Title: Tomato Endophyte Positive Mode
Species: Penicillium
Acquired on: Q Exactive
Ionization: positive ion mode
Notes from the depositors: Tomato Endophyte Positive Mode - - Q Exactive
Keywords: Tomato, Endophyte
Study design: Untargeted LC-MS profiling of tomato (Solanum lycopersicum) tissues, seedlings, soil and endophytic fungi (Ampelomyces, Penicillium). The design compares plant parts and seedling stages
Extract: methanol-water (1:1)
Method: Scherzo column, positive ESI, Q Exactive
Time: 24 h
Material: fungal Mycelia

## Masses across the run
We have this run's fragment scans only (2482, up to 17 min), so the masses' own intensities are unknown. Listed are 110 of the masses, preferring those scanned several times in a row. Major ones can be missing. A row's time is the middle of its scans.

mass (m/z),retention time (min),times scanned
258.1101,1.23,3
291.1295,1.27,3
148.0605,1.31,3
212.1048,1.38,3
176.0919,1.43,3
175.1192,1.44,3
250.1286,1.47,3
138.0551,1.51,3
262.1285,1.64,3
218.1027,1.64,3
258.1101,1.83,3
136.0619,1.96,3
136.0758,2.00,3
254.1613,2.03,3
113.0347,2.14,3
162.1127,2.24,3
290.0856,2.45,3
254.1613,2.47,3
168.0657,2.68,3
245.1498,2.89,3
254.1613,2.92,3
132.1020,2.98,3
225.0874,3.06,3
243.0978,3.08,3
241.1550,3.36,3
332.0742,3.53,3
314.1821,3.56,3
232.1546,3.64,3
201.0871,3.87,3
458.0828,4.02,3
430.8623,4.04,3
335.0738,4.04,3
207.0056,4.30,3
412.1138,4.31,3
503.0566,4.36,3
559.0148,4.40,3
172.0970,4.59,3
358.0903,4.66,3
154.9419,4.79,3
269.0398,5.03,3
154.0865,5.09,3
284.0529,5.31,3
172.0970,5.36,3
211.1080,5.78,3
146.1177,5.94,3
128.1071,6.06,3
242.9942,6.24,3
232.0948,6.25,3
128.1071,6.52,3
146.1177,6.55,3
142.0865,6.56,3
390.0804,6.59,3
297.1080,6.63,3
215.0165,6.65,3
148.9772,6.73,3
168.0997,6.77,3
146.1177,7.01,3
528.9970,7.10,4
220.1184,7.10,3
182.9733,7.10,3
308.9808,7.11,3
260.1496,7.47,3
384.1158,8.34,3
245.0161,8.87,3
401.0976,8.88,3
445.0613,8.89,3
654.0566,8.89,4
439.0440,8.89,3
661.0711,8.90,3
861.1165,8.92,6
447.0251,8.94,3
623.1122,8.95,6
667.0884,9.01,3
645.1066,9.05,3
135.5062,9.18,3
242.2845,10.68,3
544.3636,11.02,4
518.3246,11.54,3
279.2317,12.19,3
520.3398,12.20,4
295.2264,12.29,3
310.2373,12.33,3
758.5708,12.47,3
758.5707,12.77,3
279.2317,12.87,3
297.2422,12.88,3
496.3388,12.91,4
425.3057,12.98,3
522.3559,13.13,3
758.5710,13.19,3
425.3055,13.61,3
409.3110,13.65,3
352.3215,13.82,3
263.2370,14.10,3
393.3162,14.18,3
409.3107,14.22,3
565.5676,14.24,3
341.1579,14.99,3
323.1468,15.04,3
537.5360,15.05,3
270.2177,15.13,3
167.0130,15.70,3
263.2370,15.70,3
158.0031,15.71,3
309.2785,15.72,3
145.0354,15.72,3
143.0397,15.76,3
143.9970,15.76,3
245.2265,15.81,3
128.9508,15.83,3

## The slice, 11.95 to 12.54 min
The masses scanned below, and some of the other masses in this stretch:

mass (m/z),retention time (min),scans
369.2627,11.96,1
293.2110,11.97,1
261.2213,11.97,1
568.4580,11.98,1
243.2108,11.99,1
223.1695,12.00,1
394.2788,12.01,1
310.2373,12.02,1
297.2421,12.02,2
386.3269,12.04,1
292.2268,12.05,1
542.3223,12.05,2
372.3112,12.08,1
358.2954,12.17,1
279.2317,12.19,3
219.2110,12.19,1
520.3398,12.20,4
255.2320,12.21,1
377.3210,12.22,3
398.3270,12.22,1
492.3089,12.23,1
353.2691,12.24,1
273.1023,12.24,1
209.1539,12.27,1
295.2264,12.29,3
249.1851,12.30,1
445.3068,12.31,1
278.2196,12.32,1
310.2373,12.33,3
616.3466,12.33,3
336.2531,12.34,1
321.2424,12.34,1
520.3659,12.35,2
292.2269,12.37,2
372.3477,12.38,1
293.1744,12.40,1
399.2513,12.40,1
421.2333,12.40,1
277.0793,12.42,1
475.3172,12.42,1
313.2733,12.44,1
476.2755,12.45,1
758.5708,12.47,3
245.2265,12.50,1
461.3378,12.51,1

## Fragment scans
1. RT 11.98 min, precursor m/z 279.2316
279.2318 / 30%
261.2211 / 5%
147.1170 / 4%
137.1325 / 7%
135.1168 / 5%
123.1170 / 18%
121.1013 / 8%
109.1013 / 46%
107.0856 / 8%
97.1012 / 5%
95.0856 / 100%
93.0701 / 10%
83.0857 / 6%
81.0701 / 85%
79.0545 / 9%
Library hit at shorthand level: FA 18:3 | C18H30O2 | [M+H]+.
Peak formulas, by exact mass: 79.0545 C6H7+ | 81.0701 C6H9+ | 83.0857 C6H11+ | 93.0701 C7H9+ | 95.0856 C7H11+ | 97.1012 C7H13+ | 107.0856 C8H11+ | 109.1013 C8H13+ | 121.1013 C9H13+ | 123.1170 C9H15+ | 135.1168 C10H15+ | 137.1325 C10H17+ | 147.1170 C11H15+ | 261.2211 C18H29O+ | 279.2318 C18H31O2+ precursor

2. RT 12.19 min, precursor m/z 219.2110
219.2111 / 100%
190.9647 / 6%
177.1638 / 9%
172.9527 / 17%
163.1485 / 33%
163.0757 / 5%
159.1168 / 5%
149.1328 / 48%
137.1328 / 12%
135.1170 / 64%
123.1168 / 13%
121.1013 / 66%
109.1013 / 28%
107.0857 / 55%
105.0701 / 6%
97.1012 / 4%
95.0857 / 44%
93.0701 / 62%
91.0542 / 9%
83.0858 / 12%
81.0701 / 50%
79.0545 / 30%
Composition C16H27+; not identified further. Estimated probability 1.00.
Peak formulas, by exact mass: 79.0545 C6H7+ | 81.0701 C6H9+ | 83.0858 C6H11+ | 91.0542 C7H7+ | 93.0701 C7H9+ | 95.0857 C7H11+ | 97.1012 C7H13+ | 105.0701 C8H9+ | 107.0857 C8H11+ | 109.1013 C8H13+ | 121.1013 C9H13+ | 123.1168 C9H15+ | 135.1170 C10H15+ | 137.1328 C10H17+ | 149.1328 C11H17+ | 163.1485 C12H19+ | 177.1638 C13H21+ | 219.2111 C16H27+ precursor

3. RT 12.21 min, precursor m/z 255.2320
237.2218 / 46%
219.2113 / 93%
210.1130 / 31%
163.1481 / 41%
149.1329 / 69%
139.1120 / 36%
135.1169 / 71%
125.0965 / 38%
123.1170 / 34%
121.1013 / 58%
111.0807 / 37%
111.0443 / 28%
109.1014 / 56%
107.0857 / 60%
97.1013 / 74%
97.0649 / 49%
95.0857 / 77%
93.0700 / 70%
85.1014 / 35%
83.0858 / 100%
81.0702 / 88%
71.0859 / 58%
Composition C16H31O2+; not identified further. Estimated probability 1.00. Class: Fatty Acyls.
Peak formulas, by exact mass: 71.0859 C5H11+ | 81.0702 C6H9+ | 83.0858 C6H11+ | 85.1014 C6H13+ | 93.0700 C7H9+ | 95.0857 C7H11+ | 97.0649 C6H9O+ | 97.1013 C7H13+ | 107.0857 C8H11+ | 109.1014 C8H13+ | 111.0807 C7H11O+ | 121.1013 C9H13+ | 123.1170 C9H15+ | 125.0965 C8H13O+ | 135.1169 C10H15+ | 139.1120 C9H15O+ | 219.2113 C16H27+ | 237.2218 C16H29O+

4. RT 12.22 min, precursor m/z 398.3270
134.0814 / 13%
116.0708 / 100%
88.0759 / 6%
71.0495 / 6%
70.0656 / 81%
Composition C23H44NO4+; not identified further. Estimated probability 0.99.
Peak formulas, by exact mass: 70.0656 C4H8N+ | 71.0495 C4H7O+ | 88.0759 C4H10NO+ | 116.0708 C5H10NO2+ | 134.0814 C5H12NO3+

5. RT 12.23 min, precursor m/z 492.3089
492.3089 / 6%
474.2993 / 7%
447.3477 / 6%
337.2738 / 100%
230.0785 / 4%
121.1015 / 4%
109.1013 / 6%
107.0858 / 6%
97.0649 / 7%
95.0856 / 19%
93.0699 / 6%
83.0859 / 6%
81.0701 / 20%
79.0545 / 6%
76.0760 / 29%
A weak lead: LPE 19:2, C24H46NO7P, [M+H]+. A better scan would help confirm this. Estimated probability 0.61.
Peak formulas, by exact mass: 76.0760 C3H10NO+ | 79.0545 C6H7+ | 81.0701 C6H9+ | 83.0859 C6H11+ | 93.0699 C7H9+ | 95.0856 C7H11+ | 97.0649 C6H9O+ | 107.0858 C8H11+ | 109.1013 C8H13+ | 121.1015 C9H13+ | 230.0785 C6H17NO6P+ | 337.2738 C21H37O3+ | 474.2993 C24H45NO6P+ | 492.3089 C24H47NO7P+ precursor

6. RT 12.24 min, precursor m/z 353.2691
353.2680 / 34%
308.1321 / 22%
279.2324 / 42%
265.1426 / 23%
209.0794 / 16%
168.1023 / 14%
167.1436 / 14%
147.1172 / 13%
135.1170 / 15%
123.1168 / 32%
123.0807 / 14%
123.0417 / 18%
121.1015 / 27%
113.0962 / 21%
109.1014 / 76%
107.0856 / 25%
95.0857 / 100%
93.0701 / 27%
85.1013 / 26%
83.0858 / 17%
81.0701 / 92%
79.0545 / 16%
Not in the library, but it fragments like FA 20:2 offset by +43.9898 = +CO2. (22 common, 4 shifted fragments) That gives C21H36O4 ([M+H]+). The scaffold is a hypothesis.
Peak formulas, by exact mass: 79.0545 C6H7+ | 81.0701 C6H9+ | 83.0858 C6H11+ | 85.1013 C6H13+ | 93.0701 C7H9+ | 95.0857 C7H11+ | 107.0856 C8H11+ | 109.1014 C8H13+ | 121.1015 C9H13+ | 123.0807 C8H11O+ | 123.1168 C9H15+ | 135.1170 C10H15+ | 147.1172 C11H15+ | 353.2680 C21H37O4+ precursor

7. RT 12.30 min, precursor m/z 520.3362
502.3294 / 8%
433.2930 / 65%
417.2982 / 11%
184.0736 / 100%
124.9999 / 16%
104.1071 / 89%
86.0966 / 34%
Small ions: 104.1071 C5H14NO+, 86.0966 C5H12N+. Ranked ion formulas (unconfirmed): C24H52NNaO7P+, score 0.16.

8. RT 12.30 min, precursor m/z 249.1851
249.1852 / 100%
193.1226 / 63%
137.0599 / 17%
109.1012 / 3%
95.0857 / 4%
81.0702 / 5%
Composition C16H25O2+; not identified further. Estimated probability 1.00.
Peak formulas, by exact mass: 81.0702 C6H9+ | 95.0857 C7H11+ | 109.1012 C8H13+ | 137.0599 C8H9O2+ | 193.1226 C12H17O2+ | 249.1852 C16H25O2+ precursor

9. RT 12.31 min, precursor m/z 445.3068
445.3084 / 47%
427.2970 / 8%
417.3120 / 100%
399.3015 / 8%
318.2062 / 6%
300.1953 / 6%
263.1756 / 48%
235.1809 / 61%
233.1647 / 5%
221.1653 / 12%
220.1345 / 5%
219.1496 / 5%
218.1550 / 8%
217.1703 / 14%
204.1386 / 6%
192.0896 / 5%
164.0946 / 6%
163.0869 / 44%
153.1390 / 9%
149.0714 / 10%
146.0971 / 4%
Composition C26H41N2O4+; not identified further. Estimated probability 0.94.
Peak formulas, by exact mass: 146.0971 C10H12N+ | 149.0714 C8H9N2O+ | 153.1390 C9H17N2+ | 163.0869 C9H11N2O+ | 204.1386 C13H18NO+ | 217.1703 C14H21N2+ | 218.1550 C14H20NO+ | 219.1496 C13H19N2O+ | 220.1345 C13H18NO2+ | 221.1653 C13H21N2O+ | 233.1647 C14H21N2O+ | 235.1809 C14H23N2O+ | 263.1756 C15H23N2O2+ | 300.1953 C19H26NO2+ | 318.2062 C19H28NO3+ | 399.3015 C25H39N2O2+ | 417.3120 C25H41N2O3+ | 427.2970 C26H39N2O3+ | 445.3084 C26H41N2O4+ precursor

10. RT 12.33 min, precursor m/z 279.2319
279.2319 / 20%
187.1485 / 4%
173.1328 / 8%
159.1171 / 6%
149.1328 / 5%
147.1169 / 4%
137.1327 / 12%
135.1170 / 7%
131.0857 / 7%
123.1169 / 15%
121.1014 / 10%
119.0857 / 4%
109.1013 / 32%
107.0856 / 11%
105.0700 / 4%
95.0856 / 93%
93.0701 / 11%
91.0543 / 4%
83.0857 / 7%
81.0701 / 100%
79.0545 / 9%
[M+H]+ of FA 18:3, C18H30O2; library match, given at the level the spectrum supports. Double-bond position and branching are not determined.
Peak formulas, by exact mass: 79.0545 C6H7+ | 81.0701 C6H9+ | 83.0857 C6H11+ | 91.0543 C7H7+ | 93.0701 C7H9+ | 95.0856 C7H11+ | 105.0700 C8H9+ | 107.0856 C8H11+ | 109.1013 C8H13+ | 119.0857 C9H11+ | 121.1014 C9H13+ | 123.1169 C9H15+ | 131.0857 C10H11+ | 135.1170 C10H15+ | 137.1327 C10H17+ | 147.1169 C11H15+ | 149.1328 C11H17+ | 279.2319 C18H31O2+ precursor

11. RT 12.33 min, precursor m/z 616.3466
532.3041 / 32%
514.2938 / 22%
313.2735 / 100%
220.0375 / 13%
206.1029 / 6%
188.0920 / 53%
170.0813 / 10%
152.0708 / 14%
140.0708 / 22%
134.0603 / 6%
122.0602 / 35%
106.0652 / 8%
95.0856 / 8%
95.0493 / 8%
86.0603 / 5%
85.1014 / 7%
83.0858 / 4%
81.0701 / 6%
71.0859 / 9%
Ion C27H55NO12P+, likely [M+H]+ of C27H54NO12P; structure open. Estimated probability 0.94.
Possible structures for C27H54NO12P [M+H]+ (probability): CCCCCCCCCCCCCCCC(=O)OCC(O)COP(=O)(O)OCCNCC1(O)OCC(O)C(O)C1O 0.24 | CCCCCCCCCCCCCCCC(=O)OC(CO)COP(=O)(O)OCCNCC1(O)OCC(O)C(O)C1O 0.09 | not listed 0.67
Peak formulas, by exact mass: 71.0859 C5H11+ | 81.0701 C6H9+ | 83.0858 C6H11+ | 85.1014 C6H13+ | 86.0603 C4H8NO+ | 95.0493 C6H7O+ | 95.0856 C7H11+ | 106.0652 C7H8N+ | 122.0602 C7H8NO+ | 134.0603 C8H8NO+ | 140.0708 C7H10NO2+ | 152.0708 C8H10NO2+ | 170.0813 C8H12NO3+ | 188.0920 C8H14NO4+ | 206.1029 C8H16NO5+ | 220.0375 C7H11NO5P+ | 313.2735 C19H37O3+ | 514.2938 C26H45NO7P+ | 532.3041 C26H47NO8P+

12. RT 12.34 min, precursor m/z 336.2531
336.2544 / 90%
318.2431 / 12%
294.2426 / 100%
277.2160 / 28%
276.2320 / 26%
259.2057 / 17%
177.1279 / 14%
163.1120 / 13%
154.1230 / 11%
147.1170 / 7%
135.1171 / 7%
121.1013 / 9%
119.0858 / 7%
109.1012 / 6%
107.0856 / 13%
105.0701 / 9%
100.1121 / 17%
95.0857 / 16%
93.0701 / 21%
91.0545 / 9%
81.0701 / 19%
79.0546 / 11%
Composition C20H34NO3+; not identified further. Estimated probability 1.00.
Peak formulas, by exact mass: 79.0546 C6H7+ | 81.0701 C6H9+ | 91.0545 C7H7+ | 93.0701 C7H9+ | 95.0857 C7H11+ | 100.1121 C6H14N+ | 105.0701 C8H9+ | 107.0856 C8H11+ | 109.1012 C8H13+ | 119.0858 C9H11+ | 121.1013 C9H13+ | 135.1171 C10H15+ | 147.1170 C11H15+ | 154.1230 C9H16NO+ | 163.1120 C11H15O+ | 177.1279 C12H17O+ | 259.2057 C18H27O+ | 276.2320 C18H30NO+ | 277.2160 C18H29O2+ | 294.2426 C18H32NO2+ | 318.2431 C20H32NO2+ | 336.2544 C20H34NO3+ precursor

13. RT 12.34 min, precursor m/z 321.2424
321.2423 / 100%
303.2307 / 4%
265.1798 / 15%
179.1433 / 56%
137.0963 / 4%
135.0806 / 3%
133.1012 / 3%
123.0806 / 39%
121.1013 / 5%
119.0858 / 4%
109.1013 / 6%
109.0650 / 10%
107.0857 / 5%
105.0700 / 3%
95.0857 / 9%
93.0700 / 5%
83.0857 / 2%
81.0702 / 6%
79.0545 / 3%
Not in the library, but it fragments like FA 18:3 offset by +42.0106 = +C2H2O. 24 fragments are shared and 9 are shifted. Formula C20H32O3, [M+H]+. The link is tentative.
Peak formulas, by exact mass: 79.0545 C6H7+ | 81.0702 C6H9+ | 83.0857 C6H11+ | 93.0700 C7H9+ | 95.0857 C7H11+ | 105.0700 C8H9+ | 107.0857 C8H11+ | 109.0650 C7H9O+ | 109.1013 C8H13+ | 119.0858 C9H11+ | 121.1013 C9H13+ | 123.0806 C8H11O+ | 133.1012 C10H13+ | 135.0806 C9H11O+ | 137.0963 C9H13O+ | 179.1433 C12H19O+ | 265.1798 C16H25O3+ | 321.2423 C20H33O3+ precursor

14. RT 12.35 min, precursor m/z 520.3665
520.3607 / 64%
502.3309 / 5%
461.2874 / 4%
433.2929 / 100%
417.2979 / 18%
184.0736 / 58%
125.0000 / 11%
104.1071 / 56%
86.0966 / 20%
Small ions: 104.1071 C5H14NO+, 86.0966 C5H12N+.

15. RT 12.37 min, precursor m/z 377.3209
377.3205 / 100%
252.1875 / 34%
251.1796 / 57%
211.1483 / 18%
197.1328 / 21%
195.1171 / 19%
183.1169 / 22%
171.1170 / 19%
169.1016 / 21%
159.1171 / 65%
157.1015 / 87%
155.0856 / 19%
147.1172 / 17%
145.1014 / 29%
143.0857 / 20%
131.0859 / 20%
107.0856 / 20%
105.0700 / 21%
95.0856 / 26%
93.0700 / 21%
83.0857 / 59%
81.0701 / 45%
Composition C28H41+; not identified further. Estimated probability 0.94. Class: Steroids and steroid derivatives.
Possible structures (probability): CC(C)C(C)C=CC(C)C1CCC2C3=CC=C4C=CCCC4(C)C3=CCC21C as [M+H]+ 0.10 | 1alpha-hydroxyvitamin D2, C=C1C(=CC=C2CCCC3(C)C2CCC3C(C)C=CC(C)C(C)C)CC(O)CC1O as [M+H-2H2O]+ 0.03 | not listed 0.87
Peak formulas, by exact mass: 81.0701 C6H9+ | 83.0857 C6H11+ | 93.0700 C7H9+ | 95.0856 C7H11+ | 105.0700 C8H9+ | 107.0856 C8H11+ | 131.0859 C10H11+ | 143.0857 C11H11+ | 145.1014 C11H13+ | 147.1172 C11H15+ | 155.0856 C12H11+ | 157.1015 C12H13+ | 159.1171 C12H15+ | 169.1016 C13H13+ | 171.1170 C13H15+ | 183.1169 C14H15+ | 195.1171 C15H15+ | 197.1328 C15H17+ | 211.1483 C16H19+ | 251.1796 C19H23+ | 252.1875 C19H24+• | 377.3205 C28H41+ precursor

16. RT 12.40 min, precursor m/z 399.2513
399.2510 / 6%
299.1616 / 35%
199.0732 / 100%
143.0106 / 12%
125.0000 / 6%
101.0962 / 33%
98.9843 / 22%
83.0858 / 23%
Tri(butoxyethyl)phosphate, C18H39O7P, [M+H]+, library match (level 2). SMILES CCCCOCCOP(=O)(OCCOCCCC)OCCOCCCC.
Peak formulas, by exact mass: 83.0858 C6H11+ | 98.9843 H4O4P+ | 101.0962 C6H13O+ (*CCOCCCC) | 125.0000 C2H6O4P+ | 143.0106 C2H8O5P+ | 199.0732 C6H16O5P+ | 299.1616 C12H28O6P+ (*OP(=O)(OCCOCCCC)OCCOCCCC) | 399.2510 C18H40O7P+ precursor

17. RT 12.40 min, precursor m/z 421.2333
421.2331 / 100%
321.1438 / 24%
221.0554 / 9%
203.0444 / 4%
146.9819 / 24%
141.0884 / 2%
Appears at about the same time as scan 16, and the two masses fit one molecule, C18H39O7P, as [M+H]+ there and [M+Na]+ here. That would make the ion C18H39NaO7P+.
Possible structures for C18H39O7P [M+Na]+ (probability): Tri(butoxyethyl)phosphate, CCCCOCCOP(=O)(OCCOCCCC)OCCOCCCC 0.17 | not listed 0.83
Peak formulas, by exact mass: 141.0884 C6H14NaO2+ | 146.9819 C2H5NaO4P+ | 203.0444 C6H13NaO4P+ | 221.0554 C6H15NaO5P+ | 321.1438 C12H27NaO6P+ | 421.2331 C18H39NaO7P+ precursor

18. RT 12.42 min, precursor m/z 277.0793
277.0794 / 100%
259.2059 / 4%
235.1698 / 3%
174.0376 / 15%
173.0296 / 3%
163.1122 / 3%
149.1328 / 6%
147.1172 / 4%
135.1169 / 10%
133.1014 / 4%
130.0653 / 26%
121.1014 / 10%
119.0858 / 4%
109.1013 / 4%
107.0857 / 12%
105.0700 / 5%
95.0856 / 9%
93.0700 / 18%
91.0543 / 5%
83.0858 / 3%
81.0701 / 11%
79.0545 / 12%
Small ions: 95.0856 C7H11+, 93.0700 C7H9+, 91.0543 C7H7+, 83.0858 C6H11+, 81.0701 C6H9+, 79.0545 C6H7+. Ranked ion formulas (unconfirmed): C17H13N2S+, score 0.49.

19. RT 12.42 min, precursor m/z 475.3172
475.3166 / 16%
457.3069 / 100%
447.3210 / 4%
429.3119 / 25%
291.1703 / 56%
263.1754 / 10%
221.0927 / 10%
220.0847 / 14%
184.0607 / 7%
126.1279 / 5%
Composition C27H43N2O5+; not identified further. Estimated probability 0.97.
Peak formulas, by exact mass: 126.1279 C8H16N+ | 184.0607 C8H10NO4+ | 220.0847 C11H12N2O3+• | 221.0927 C11H13N2O3+ | 263.1754 C15H23N2O2+ | 291.1703 C16H23N2O3+ | 429.3119 C26H41N2O3+ | 447.3210 C26H43N2O4+ | 457.3069 C27H41N2O4+ | 475.3166 C27H43N2O5+ precursor

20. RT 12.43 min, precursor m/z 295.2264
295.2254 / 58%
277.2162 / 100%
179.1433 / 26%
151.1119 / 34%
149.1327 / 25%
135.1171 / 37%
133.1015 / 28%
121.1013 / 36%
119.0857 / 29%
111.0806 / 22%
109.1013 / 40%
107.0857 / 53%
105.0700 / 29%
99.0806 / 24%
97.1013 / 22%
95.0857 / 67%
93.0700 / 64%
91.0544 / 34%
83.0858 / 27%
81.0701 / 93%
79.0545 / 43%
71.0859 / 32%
Tentative: FA 18:3;O (C18H30O3, [M+H]+).
Peak formulas, by exact mass: 71.0859 C5H11+ | 79.0545 C6H7+ | 81.0701 C6H9+ | 83.0858 C6H11+ | 91.0544 C7H7+ | 93.0700 C7H9+ | 95.0857 C7H11+ | 97.1013 C7H13+ | 99.0806 C6H11O+ | 105.0700 C8H9+ | 107.0857 C8H11+ | 109.1013 C8H13+ | 119.0857 C9H11+ | 121.1013 C9H13+ | 133.1015 C10H13+ | 135.1171 C10H15+ | 149.1327 C11H17+ | 151.1119 C10H15O+ | 179.1433 C12H19O+ | 277.2162 C18H29O2+ | 295.2254 C18H31O3+ precursor

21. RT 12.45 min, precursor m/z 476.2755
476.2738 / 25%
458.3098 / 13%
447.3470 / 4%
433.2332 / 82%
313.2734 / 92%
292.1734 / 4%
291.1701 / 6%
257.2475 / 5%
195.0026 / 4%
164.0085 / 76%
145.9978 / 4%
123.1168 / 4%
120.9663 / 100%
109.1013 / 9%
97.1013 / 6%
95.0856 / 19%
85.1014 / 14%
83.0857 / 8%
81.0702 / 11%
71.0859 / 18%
Composition C21H44NNaO7P+; not identified further. Estimated probability 1.00.
Peak formulas, by exact mass: 71.0859 C5H11+ | 81.0702 C6H9+ | 83.0857 C6H11+ | 85.1014 C6H13+ | 95.0856 C7H11+ | 97.1013 C7H13+ | 109.1013 C8H13+ | 123.1168 C9H15+ | 145.9978 C2H6NNaO3P+ | 164.0085 C2H8NNaO4P+ | 195.0026 C3H9NaO6P+ | 257.2475 C16H33O2+ | 291.1701 C12H29NaO4P+ | 313.2734 C19H37O3+ | 433.2332 C19H39NaO7P+ | 476.2738 C21H44NNaO7P+ precursor

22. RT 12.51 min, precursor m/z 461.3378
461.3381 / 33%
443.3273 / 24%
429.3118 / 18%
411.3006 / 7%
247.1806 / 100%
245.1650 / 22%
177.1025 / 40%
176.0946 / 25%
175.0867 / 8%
Composition C27H45N2O4+; not identified further. Estimated probability 0.98.
Peak formulas, by exact mass: 175.0867 C10H11N2O+ | 176.0946 C10H12N2O+• | 177.1025 C10H13N2O+ | 245.1650 C15H21N2O+ | 247.1806 C15H23N2O+ | 411.3006 C26H39N2O2+ | 429.3118 C26H41N2O3+ | 443.3273 C27H43N2O3+ | 461.3381 C27H45N2O4+ precursor

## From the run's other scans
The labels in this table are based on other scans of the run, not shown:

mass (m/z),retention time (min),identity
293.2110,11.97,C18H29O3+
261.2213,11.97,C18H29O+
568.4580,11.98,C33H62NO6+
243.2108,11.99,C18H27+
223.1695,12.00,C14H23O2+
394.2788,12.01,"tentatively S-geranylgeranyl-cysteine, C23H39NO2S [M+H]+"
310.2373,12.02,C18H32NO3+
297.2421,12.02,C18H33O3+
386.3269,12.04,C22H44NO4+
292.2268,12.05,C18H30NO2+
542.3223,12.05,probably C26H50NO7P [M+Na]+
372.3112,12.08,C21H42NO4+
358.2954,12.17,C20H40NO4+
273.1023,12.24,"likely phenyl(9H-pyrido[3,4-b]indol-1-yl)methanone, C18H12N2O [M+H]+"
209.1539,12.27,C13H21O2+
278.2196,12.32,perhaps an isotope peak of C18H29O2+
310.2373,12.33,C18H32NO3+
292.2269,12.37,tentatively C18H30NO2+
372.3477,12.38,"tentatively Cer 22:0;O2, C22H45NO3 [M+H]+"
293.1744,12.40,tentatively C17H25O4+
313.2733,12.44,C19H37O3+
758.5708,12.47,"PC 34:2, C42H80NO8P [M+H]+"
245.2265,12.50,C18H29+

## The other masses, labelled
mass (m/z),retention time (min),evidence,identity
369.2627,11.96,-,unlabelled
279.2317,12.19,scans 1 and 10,"putatively FA 18:3, C18H30O2 [M+H]+"
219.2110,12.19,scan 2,C16H27+
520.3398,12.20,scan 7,unlabelled
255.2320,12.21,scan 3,C16H31O2+
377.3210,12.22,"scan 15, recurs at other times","C28H41+ (perhaps background, or a peak's tail)"
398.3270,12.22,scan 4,C23H44NO4+
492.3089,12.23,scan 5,"tentatively LPE 19:2, C24H46NO7P [M+H]+"
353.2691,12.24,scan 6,probably C21H36O4 [M+H]+
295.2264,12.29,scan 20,"tentatively FA 18:3;O or an isomer, C18H30O3 [M+H]+"
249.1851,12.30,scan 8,C16H25O2+
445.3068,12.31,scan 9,C26H41N2O4+
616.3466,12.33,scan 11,probably C27H54NO12P [M+H]+
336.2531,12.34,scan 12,C20H34NO3+
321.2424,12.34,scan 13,probably C20H32O3 [M+H]+
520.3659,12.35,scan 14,unlabelled
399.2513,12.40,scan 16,"putatively Tri(butoxyethyl)phosphate, C18H39O7P [M+H]+, usually a lab contaminant"
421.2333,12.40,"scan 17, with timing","probably [M+Na]+ of the molecule that gives 399.2513 (putatively Tri(butoxyethyl)phosphate), usually a lab contaminant"
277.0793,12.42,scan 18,unlabelled
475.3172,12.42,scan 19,C27H43N2O5+
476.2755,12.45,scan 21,C21H44NNaO7P+
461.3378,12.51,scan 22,C27H45N2O4+

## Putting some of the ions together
- At 12.40 min, 2 masses probably come from one molecule, putatively Tri(butoxyethyl)phosphate (C18H39O7P), usually a lab contaminant: 399.2513 [M+H]+ and 421.2333 [M+Na]+.